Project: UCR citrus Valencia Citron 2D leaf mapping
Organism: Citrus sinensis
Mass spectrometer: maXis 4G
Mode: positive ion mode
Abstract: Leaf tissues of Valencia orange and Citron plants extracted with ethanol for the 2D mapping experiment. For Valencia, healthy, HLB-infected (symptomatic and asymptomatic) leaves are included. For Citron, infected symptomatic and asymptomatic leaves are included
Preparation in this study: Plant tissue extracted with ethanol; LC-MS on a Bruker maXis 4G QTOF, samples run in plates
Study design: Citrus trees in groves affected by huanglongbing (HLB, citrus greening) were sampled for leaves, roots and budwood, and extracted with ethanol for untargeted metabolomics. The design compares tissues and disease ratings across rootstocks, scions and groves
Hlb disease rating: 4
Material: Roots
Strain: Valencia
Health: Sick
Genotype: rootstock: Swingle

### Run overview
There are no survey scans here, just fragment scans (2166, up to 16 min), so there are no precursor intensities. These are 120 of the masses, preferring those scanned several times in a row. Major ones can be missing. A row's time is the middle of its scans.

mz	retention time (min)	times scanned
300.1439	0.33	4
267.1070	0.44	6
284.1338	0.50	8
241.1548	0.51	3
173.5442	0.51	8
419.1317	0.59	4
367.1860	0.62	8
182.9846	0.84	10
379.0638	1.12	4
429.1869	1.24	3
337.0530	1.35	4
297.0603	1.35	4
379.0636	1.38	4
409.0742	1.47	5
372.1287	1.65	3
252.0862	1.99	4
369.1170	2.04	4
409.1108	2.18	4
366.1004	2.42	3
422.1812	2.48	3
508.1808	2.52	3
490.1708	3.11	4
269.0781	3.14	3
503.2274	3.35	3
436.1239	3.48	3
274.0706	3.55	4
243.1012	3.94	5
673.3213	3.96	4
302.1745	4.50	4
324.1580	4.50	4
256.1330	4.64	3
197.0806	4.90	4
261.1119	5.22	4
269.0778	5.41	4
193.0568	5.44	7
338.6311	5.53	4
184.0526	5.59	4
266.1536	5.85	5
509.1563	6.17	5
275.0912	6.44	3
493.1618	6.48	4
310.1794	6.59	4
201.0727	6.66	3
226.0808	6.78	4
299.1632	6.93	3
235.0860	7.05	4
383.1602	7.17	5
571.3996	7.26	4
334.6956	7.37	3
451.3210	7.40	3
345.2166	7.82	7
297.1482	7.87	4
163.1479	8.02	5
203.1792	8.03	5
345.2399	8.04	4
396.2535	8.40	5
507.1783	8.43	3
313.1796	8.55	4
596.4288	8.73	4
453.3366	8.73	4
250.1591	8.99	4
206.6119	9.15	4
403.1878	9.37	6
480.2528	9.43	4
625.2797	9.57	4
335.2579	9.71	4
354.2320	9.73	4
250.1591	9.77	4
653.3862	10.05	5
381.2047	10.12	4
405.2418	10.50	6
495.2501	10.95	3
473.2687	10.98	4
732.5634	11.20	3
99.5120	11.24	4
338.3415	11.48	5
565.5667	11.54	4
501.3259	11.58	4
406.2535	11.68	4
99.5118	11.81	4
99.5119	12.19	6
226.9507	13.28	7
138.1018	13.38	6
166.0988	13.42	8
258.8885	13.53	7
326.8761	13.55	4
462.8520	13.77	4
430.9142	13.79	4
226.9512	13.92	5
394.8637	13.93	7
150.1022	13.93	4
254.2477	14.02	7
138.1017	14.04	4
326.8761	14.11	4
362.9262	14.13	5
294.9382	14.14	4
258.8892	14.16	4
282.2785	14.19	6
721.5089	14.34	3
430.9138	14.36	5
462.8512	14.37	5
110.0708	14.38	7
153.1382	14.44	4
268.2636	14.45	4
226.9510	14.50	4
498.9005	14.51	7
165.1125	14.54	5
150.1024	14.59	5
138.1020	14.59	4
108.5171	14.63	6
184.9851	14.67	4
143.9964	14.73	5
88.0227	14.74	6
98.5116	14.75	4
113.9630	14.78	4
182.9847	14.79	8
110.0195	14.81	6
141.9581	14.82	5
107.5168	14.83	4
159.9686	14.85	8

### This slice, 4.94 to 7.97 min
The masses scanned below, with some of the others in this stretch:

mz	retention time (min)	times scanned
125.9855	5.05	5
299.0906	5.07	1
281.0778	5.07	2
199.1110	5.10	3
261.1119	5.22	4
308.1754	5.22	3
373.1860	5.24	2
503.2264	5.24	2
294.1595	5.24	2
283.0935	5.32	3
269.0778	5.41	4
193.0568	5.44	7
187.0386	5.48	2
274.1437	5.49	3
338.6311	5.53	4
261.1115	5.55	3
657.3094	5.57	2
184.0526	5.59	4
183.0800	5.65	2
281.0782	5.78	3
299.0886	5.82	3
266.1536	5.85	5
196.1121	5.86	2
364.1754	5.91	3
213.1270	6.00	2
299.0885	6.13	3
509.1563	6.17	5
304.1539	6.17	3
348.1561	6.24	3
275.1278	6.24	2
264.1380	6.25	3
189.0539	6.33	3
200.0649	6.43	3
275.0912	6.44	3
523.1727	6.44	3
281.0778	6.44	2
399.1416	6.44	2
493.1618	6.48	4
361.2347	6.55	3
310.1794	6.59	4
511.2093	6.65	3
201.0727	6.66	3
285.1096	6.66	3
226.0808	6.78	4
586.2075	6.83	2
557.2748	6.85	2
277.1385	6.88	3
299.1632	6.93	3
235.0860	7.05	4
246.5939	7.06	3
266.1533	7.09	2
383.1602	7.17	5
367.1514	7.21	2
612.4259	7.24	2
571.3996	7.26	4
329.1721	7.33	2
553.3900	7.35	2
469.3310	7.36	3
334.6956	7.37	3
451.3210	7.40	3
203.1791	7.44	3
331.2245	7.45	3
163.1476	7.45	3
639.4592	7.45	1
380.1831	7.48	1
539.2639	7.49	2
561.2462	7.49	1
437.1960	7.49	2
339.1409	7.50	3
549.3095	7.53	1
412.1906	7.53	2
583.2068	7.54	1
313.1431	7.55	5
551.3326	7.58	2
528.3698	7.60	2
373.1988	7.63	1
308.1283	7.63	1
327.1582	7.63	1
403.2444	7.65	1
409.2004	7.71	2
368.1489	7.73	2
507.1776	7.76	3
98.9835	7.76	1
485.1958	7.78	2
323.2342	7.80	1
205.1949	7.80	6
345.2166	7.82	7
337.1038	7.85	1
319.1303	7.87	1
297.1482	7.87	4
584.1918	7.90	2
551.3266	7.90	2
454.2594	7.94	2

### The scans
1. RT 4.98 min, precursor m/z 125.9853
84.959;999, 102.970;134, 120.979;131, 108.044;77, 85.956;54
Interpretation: Reads as calcium adduct ion (CaC3H4NO2+).

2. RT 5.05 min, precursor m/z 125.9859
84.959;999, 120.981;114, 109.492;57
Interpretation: Reads as inorganic or metal-containing ion.

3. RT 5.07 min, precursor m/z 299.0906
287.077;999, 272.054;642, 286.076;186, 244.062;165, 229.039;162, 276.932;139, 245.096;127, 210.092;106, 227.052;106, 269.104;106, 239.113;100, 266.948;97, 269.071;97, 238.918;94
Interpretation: Tentative composition C17H15O5+. Some main peaks are unassigned, so the spectrum may be mixed.

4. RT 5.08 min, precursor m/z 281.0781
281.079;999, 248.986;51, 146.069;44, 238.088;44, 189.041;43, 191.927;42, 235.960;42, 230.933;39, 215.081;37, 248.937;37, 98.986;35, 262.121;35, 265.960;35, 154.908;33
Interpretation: Composition C15H14NaO4+; not identified further. Another ion of the same compound would help confirm this.

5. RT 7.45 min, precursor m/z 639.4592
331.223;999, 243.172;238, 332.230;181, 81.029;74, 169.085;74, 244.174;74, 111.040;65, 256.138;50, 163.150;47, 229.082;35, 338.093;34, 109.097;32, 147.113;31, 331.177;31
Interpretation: Tentative composition C38H64NaO6+.
Peak formulas, by exact mass:
- 243.172 = C15H24NaO+
- 111.040 = C4H8NaO2+

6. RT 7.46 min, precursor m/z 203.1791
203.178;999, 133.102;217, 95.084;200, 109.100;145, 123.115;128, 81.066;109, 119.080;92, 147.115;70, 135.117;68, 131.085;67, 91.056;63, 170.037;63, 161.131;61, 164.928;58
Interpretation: Composition C15H23+; not identified further.

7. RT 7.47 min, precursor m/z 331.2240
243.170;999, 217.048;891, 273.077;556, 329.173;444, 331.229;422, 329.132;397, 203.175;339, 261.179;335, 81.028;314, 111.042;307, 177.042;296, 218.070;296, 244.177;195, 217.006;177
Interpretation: Tentative composition C19H32NaO3+. A better scan would help confirm this. Some main peaks are unassigned, so the spectrum may be mixed.

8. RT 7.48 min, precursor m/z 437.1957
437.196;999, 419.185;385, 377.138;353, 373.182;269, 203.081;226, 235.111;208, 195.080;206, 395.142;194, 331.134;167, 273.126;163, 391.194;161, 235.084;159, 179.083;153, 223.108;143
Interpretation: Tentative composition C26H29O6+.
Peak formulas, by exact mass:
- 437.196 = C26H29O6+ precursor
- 419.185 = C26H27O5+ (H2O lost)
- 391.194 = C25H27O4+ (CH2O2 lost)
- 377.138 = C23H21O5+ (C3H8O lost)
- 373.182 = C25H25O3+ (CH2O2 + H2O lost)
- 331.134 = C22H19O3+ (C4H10O3 lost)
- 273.126 = C20H17O+ (C6H12O5 lost)
- 235.111 = C17H15O+
- 195.080 = C14H11O+

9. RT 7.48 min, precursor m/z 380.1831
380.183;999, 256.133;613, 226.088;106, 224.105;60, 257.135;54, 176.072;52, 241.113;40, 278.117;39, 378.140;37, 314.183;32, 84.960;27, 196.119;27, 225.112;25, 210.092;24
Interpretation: Ion C21H27NNaO4+, likely [M+Na]+ of C21H27NO4; structure open.
Peak formulas, by exact mass:
- 380.183 = C21H27NNaO4+ precursor
- 256.133 = C16H18NO2+ (C5H9NaO2 lost)
- 226.088 = C14H12NO2+ (C7H15NaO2 lost)
- 225.112 = C12H17O4+ (C9H10NNa lost)
- 176.072 = C10H10NO2+

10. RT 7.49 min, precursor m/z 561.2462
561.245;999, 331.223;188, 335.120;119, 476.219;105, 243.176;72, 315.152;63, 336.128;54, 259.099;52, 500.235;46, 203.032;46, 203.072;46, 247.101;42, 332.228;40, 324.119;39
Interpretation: Tentative composition C31H38NaO8+. Another ion of the same compound would help confirm this.

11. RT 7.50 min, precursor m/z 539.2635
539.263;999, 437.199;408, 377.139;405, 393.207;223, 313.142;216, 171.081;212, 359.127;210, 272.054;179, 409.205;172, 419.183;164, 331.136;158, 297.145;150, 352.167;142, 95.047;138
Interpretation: Tentative composition C31H39O8+. A better scan would help confirm this.
Peak formulas, by exact mass:
- 539.263 = C31H39O8+ precursor
- 437.199 = C26H29O6+ (C5H10O2 lost)
- 419.183 = C26H27O5+ (C5H12O3 lost)
- 393.207 = C25H29O4+ (C6H10O4 lost)
- 377.139 = C23H21O5+ (C8H18O3 lost)
- 331.136 = C15H23O8+
- 313.142 = C19H21O4+
- 171.081 = C12H11O+

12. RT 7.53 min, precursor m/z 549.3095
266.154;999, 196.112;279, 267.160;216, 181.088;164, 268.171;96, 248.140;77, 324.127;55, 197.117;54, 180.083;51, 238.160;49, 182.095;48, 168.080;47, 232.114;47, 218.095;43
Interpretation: Tentative composition C36H41N2O3+.
Peak formulas, by exact mass:
- 268.171 = C18H22NO+
- 266.154 = C18H20NO+
- 238.160 = C17H20N+
- 232.114 = C17H14N+
- 218.095 = C16H12N+
- 196.112 = C14H14N+
- 182.095 = C13H12N+
- 168.080 = C12H10N+

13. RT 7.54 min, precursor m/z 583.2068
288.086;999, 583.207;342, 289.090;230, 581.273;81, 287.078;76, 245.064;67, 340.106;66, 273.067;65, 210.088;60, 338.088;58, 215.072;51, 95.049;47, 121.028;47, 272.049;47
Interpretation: Ranked ion formulas (unconfirmed): C33H31N2O8+, score 0.18.

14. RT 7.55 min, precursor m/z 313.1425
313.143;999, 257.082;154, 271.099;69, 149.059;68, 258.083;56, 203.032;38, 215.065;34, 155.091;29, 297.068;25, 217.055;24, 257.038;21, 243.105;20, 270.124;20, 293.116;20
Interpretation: Ion C19H21O4+, likely [M+H]+ of C19H20O4; structure open.

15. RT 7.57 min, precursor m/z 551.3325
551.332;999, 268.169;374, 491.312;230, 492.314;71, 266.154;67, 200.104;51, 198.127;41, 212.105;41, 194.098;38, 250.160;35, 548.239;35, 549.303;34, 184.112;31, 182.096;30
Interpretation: Ion C32H48NaO6+, likely [M+Na]+ of C32H48O6; structure open. A better scan would help confirm this.
Peak formulas, by exact mass:
- 551.332 = C32H48NaO6+ precursor
- 491.312 = C30H44NaO4+ (C2H4O2 lost)

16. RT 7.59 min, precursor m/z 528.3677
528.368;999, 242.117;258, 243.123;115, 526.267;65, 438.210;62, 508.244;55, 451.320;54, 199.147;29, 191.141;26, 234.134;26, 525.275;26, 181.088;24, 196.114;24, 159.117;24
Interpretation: Tentative composition C32H50NO5+. Another ion of the same compound would help confirm this.
Peak formulas, by exact mass:
- 528.368 = C32H50NO5+ precursor
- 451.320 = C30H43O3+ (C2H7NO2 lost)
- 242.117 = C15H16NO2+
- 234.134 = C10H20NO5+
- 199.147 = C15H19+
- 159.117 = C12H15+

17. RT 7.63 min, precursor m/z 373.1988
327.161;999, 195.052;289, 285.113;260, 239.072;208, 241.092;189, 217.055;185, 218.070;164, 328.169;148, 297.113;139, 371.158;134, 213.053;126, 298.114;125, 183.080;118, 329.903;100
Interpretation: Tentative composition C22H29O5+. A better scan would help confirm this.
Peak formulas, by exact mass:
- 327.161 = C20H23O4+ (C2H6O lost)
- 285.113 = C17H17O4+ (C5H12O lost)
- 213.053 = C13H9O3+ (C9H20O2 lost)
- 183.080 = C13H11O+ (C9H18O4 lost)

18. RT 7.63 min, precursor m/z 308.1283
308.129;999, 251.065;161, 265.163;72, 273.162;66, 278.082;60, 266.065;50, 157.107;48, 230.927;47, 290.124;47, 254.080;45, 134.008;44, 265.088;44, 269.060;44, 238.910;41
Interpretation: Tentative composition C19H18NO3+.

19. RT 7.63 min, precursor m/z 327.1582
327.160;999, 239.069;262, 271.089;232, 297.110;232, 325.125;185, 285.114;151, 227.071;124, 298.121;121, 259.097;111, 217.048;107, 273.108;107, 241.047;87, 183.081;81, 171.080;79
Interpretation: Tentative composition C20H23O4+.

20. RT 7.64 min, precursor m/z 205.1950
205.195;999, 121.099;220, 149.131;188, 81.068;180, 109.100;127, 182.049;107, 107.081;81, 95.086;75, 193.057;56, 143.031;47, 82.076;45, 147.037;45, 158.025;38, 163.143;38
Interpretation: Composition C15H25+; not identified further. A better scan would help confirm this.

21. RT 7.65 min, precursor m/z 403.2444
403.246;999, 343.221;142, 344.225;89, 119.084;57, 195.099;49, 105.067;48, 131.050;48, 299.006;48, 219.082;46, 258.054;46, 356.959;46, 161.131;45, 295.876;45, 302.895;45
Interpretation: Tentative composition C22H36NaO5+. A better scan would help confirm this.

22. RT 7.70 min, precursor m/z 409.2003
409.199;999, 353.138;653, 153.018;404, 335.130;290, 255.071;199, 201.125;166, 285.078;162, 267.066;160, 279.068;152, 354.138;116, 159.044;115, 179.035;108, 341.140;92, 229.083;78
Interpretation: Tentatively Abyssinone V, CC(C)=CCc1cc(C2CC(=O)c3c(O)cc(O)cc3O2)cc(CC=C(C)C)c1O or a related isomer (C25H28O5, [M+H]+).
Peak formulas, by exact mass:
- 409.199 = C25H29O5+ precursor
- 353.138 = C21H21O5+ (C4H8 lost)
- 341.140 = C20H21O5+ (C5H8 lost)
- 335.130 = C21H19O4+ (C4H10O lost)
- 285.078 = C16H13O5+ (C9H16 lost)
- 267.066 = C16H11O4+ (C9H18O lost)
- 179.035 = C9H7O4+
- 159.044 = C10H7O2+
- 153.018 = C7H5O4+
Structure candidates for C25H28O5 [M+H]+, most likely first:
- Abyssinone V, CC(C)=CCc1cc(C2CC(=O)c3c(O)cc(O)cc3O2)cc(CC=C(C)C)c1O (0.36)
- CC(C)=CCc1cc(C2CC(=O)c3c(O)cc(O)cc3O2)cc2c1OC(C)(C)CC2 (0.05)
- other (0.59)

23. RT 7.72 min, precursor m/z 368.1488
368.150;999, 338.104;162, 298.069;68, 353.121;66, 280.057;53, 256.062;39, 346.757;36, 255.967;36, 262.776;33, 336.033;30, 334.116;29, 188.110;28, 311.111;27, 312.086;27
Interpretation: Tentative composition C21H22NO5+.

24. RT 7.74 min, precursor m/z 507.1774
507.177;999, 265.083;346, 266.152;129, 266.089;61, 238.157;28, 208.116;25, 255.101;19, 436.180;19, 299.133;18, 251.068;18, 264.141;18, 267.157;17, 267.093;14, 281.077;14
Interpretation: Tentative composition C30H28NaO6+.
Peak formulas, by exact mass:
- 507.177 = C30H28NaO6+ precursor
- 281.077 = C15H14NaO4+
- 265.083 = C15H14NaO3+

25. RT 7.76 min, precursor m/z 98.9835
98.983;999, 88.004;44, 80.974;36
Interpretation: Tentative composition H4O4P+. Possibly formed in the source.

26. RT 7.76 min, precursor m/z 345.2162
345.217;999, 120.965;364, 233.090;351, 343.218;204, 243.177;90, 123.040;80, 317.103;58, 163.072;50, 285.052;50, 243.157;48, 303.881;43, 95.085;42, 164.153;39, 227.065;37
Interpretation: Tentative composition C16H35NaO4P+.

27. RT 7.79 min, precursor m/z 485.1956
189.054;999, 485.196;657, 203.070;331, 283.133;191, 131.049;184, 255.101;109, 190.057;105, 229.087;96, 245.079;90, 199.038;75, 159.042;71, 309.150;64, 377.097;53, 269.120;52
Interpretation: Ion C30H29O6+, likely [M+H]+ of C30H28O6; structure open. Likely class: Coumarins and derivatives.
Peak formulas, by exact mass:
- 485.196 = C30H29O6+ precursor
- 309.150 = C20H21O3+ (C10H8O3 lost)
- 283.133 = C18H19O3+
- 255.101 = C16H15O3+
- 245.079 = C14H13O4+
- 229.087 = C14H13O3+
- 203.070 = C12H11O3+
- 199.038 = C12H7O3+
- 189.054 = C11H9O3+
- 131.049 = C9H7O+

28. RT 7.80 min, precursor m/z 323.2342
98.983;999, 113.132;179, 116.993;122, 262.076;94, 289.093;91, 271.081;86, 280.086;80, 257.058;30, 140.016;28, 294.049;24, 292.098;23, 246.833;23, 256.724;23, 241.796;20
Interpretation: [M+H]+ of C16H35O4P; best candidate, uncertain: Bis(2-ethylhexyl) phosphate, CCCCC(CC)COP(=O)(O)OCC(CC)CCCC. Likely class: Organic phosphoric acids and derivatives.
Peak formulas, by exact mass:
- 113.132 = C8H17+
- 98.983 = H4O4P+
Structure candidates for C16H35O4P [M+H]+, most likely first:
- Bis(2-ethylhexyl) phosphate, CCCCC(CC)COP(=O)(O)OCC(CC)CCCC (0.59)
- other (0.41)

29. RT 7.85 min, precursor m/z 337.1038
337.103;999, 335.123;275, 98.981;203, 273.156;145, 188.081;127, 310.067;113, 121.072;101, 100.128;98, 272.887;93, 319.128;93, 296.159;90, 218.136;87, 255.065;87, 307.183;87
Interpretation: Tentative composition C18H18NaO5+. Another ion of the same compound would help confirm this.

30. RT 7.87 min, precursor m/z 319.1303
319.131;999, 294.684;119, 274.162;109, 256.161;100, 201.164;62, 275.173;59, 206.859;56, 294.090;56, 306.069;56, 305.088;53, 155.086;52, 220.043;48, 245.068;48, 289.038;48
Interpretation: Tentative composition C19H20NaO3+. Another ion of the same compound would help confirm this.

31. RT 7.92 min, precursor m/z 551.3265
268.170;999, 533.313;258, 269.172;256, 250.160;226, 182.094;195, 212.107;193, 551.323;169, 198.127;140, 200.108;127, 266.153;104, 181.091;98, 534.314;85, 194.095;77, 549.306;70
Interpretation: Losses from the precursor: H2O to 533.313. Ranked ion formulas (unconfirmed): C28H47N4O5S+, score 0.22.

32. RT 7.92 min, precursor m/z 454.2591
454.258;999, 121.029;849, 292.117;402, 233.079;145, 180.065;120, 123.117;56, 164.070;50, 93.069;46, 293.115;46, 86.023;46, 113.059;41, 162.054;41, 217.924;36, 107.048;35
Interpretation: Tentative composition C27H36NO5+.
Peak formulas, by exact mass:
- 454.258 = C27H36NO5+ precursor
- 293.115 = C19H17O3+ (C8H19NO2 lost)
- 292.117 = C15H18NO5+ (C12H18 lost)
- 233.079 = C13H13O4+
- 180.065 = C9H10NO3+
- 164.070 = C9H10NO2+
- 162.054 = C9H8NO2+
- 123.117 = C9H15+
- 121.029 = C7H5O2+
- 113.059 = C6H9O2+
- 107.048 = C7H7O+
- 93.069 = C7H9+
- 86.023 = C3H4NO2+

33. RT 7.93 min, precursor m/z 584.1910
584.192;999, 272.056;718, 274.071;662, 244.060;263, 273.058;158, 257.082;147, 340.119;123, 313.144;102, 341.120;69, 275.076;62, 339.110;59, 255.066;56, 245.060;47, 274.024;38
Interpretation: Composition C33H30NO9+; not identified further.
Peak formulas, by exact mass:
- 584.192 = C33H30NO9+ precursor
- 340.119 = C19H18NO5+
- 313.144 = C19H21O4+
- 274.071 = C14H12NO5+
- 272.056 = C14H10NO5+
- 257.082 = C15H13O4+
- 255.066 = C15H11O4+
- 245.060 = C17H9O2+
- 244.060 = C13H10NO4+

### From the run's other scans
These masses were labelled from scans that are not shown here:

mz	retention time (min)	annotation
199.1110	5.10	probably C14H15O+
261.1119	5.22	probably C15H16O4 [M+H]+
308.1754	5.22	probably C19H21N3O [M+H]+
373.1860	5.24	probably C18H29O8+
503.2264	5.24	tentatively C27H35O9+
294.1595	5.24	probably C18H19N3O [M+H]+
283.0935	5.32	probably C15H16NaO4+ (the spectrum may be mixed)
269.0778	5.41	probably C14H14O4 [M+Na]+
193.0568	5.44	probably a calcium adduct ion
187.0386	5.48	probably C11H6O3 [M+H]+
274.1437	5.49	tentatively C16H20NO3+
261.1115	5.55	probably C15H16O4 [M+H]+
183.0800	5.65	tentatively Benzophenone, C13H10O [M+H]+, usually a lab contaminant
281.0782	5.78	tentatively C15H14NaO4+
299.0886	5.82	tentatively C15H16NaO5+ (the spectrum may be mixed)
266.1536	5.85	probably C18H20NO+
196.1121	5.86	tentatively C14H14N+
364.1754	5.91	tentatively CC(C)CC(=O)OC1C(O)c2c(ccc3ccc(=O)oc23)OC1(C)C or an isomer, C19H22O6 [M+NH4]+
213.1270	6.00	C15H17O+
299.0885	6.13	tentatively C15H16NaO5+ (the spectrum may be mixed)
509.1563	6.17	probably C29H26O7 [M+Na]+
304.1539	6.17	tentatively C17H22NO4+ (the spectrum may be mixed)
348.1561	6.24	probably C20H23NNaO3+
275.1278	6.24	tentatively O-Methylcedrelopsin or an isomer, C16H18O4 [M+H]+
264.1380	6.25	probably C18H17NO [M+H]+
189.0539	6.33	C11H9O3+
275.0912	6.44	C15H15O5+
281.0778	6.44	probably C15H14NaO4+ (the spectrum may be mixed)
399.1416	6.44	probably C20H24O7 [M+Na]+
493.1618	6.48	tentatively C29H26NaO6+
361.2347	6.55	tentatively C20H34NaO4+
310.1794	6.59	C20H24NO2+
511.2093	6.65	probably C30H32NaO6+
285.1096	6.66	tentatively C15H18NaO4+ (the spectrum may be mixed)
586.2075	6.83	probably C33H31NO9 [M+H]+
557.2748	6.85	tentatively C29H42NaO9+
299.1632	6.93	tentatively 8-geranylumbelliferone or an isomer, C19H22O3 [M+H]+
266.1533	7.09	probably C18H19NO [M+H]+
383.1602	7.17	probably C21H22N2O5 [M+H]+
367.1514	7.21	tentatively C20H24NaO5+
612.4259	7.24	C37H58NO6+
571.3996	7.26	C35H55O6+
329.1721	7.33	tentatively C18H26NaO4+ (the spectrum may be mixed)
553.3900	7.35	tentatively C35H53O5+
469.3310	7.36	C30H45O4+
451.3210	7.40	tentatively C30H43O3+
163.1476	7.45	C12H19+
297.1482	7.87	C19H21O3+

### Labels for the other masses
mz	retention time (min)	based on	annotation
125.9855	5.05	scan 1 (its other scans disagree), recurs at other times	probably a calcium adduct ion (perhaps background, or a peak's tail)
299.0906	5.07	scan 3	tentatively C17H15O5+ (the spectrum may be mixed)
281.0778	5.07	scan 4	probably C15H14NaO4+
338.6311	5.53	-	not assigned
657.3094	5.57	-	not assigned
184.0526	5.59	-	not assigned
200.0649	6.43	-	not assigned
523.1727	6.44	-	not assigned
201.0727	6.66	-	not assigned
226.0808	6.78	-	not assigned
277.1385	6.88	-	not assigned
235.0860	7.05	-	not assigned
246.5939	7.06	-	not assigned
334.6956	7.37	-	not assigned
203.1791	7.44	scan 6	probably C15H23+
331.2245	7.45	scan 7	tentatively C19H32NaO3+ (the spectrum may be mixed)
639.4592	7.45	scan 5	tentatively C38H64NaO6+
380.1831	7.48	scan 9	probably C21H27NO4 [M+Na]+
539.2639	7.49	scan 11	tentatively C31H39O8+
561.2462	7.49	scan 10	tentatively C31H38NaO8+
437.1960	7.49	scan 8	tentatively C26H29O6+
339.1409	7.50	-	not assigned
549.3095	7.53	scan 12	tentatively C36H41N2O3+
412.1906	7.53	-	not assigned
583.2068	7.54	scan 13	not assigned
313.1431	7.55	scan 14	probably C19H20O4 [M+H]+
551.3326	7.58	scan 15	probably C32H48O6 [M+Na]+
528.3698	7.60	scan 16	tentatively C32H50NO5+
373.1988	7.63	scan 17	tentatively C22H29O5+
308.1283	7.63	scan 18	tentatively C19H18NO3+
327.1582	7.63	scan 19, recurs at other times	tentatively C20H23O4+ (perhaps background, or a peak's tail)
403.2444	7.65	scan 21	tentatively C22H36NaO5+
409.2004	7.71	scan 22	tentatively Abyssinone V or an isomer, C25H28O5 [M+H]+
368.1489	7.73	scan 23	tentatively C21H22NO5+
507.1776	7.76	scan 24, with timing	probably [M+Na]+ of the molecule that gives 485.1958 (C30H28O6)
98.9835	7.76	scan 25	tentatively H4O4P+
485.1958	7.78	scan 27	probably C30H28O6 [M+H]+
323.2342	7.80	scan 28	tentatively Bis(2-ethylhexyl) phosphate, C16H35O4P [M+H]+, usually a lab contaminant
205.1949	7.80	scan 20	probably C15H25+
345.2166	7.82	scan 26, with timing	probably [M+Na]+ of the molecule that gives 323.2342 (tentatively Bis(2-ethylhexyl) phosphate), usually a lab contaminant
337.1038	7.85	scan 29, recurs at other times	tentatively C18H18NaO5+ (perhaps background, or a peak's tail)
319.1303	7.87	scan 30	tentatively C19H20NaO3+
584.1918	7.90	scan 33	C33H30NO9+
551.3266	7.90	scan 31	not assigned
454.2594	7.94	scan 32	tentatively C27H36NO5+

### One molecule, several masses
- At 7.78 min, 2 masses probably come from one molecule, C30H28O6: 485.1958 [M+H]+ and 507.1776 [M+Na]+.
- At 7.80 min, 2 masses probably come from one molecule, tentatively Bis(2-ethylhexyl) phosphate (C16H35O4P), usually a lab contaminant: 323.2342 [M+H]+ and 345.2166 [M+Na]+.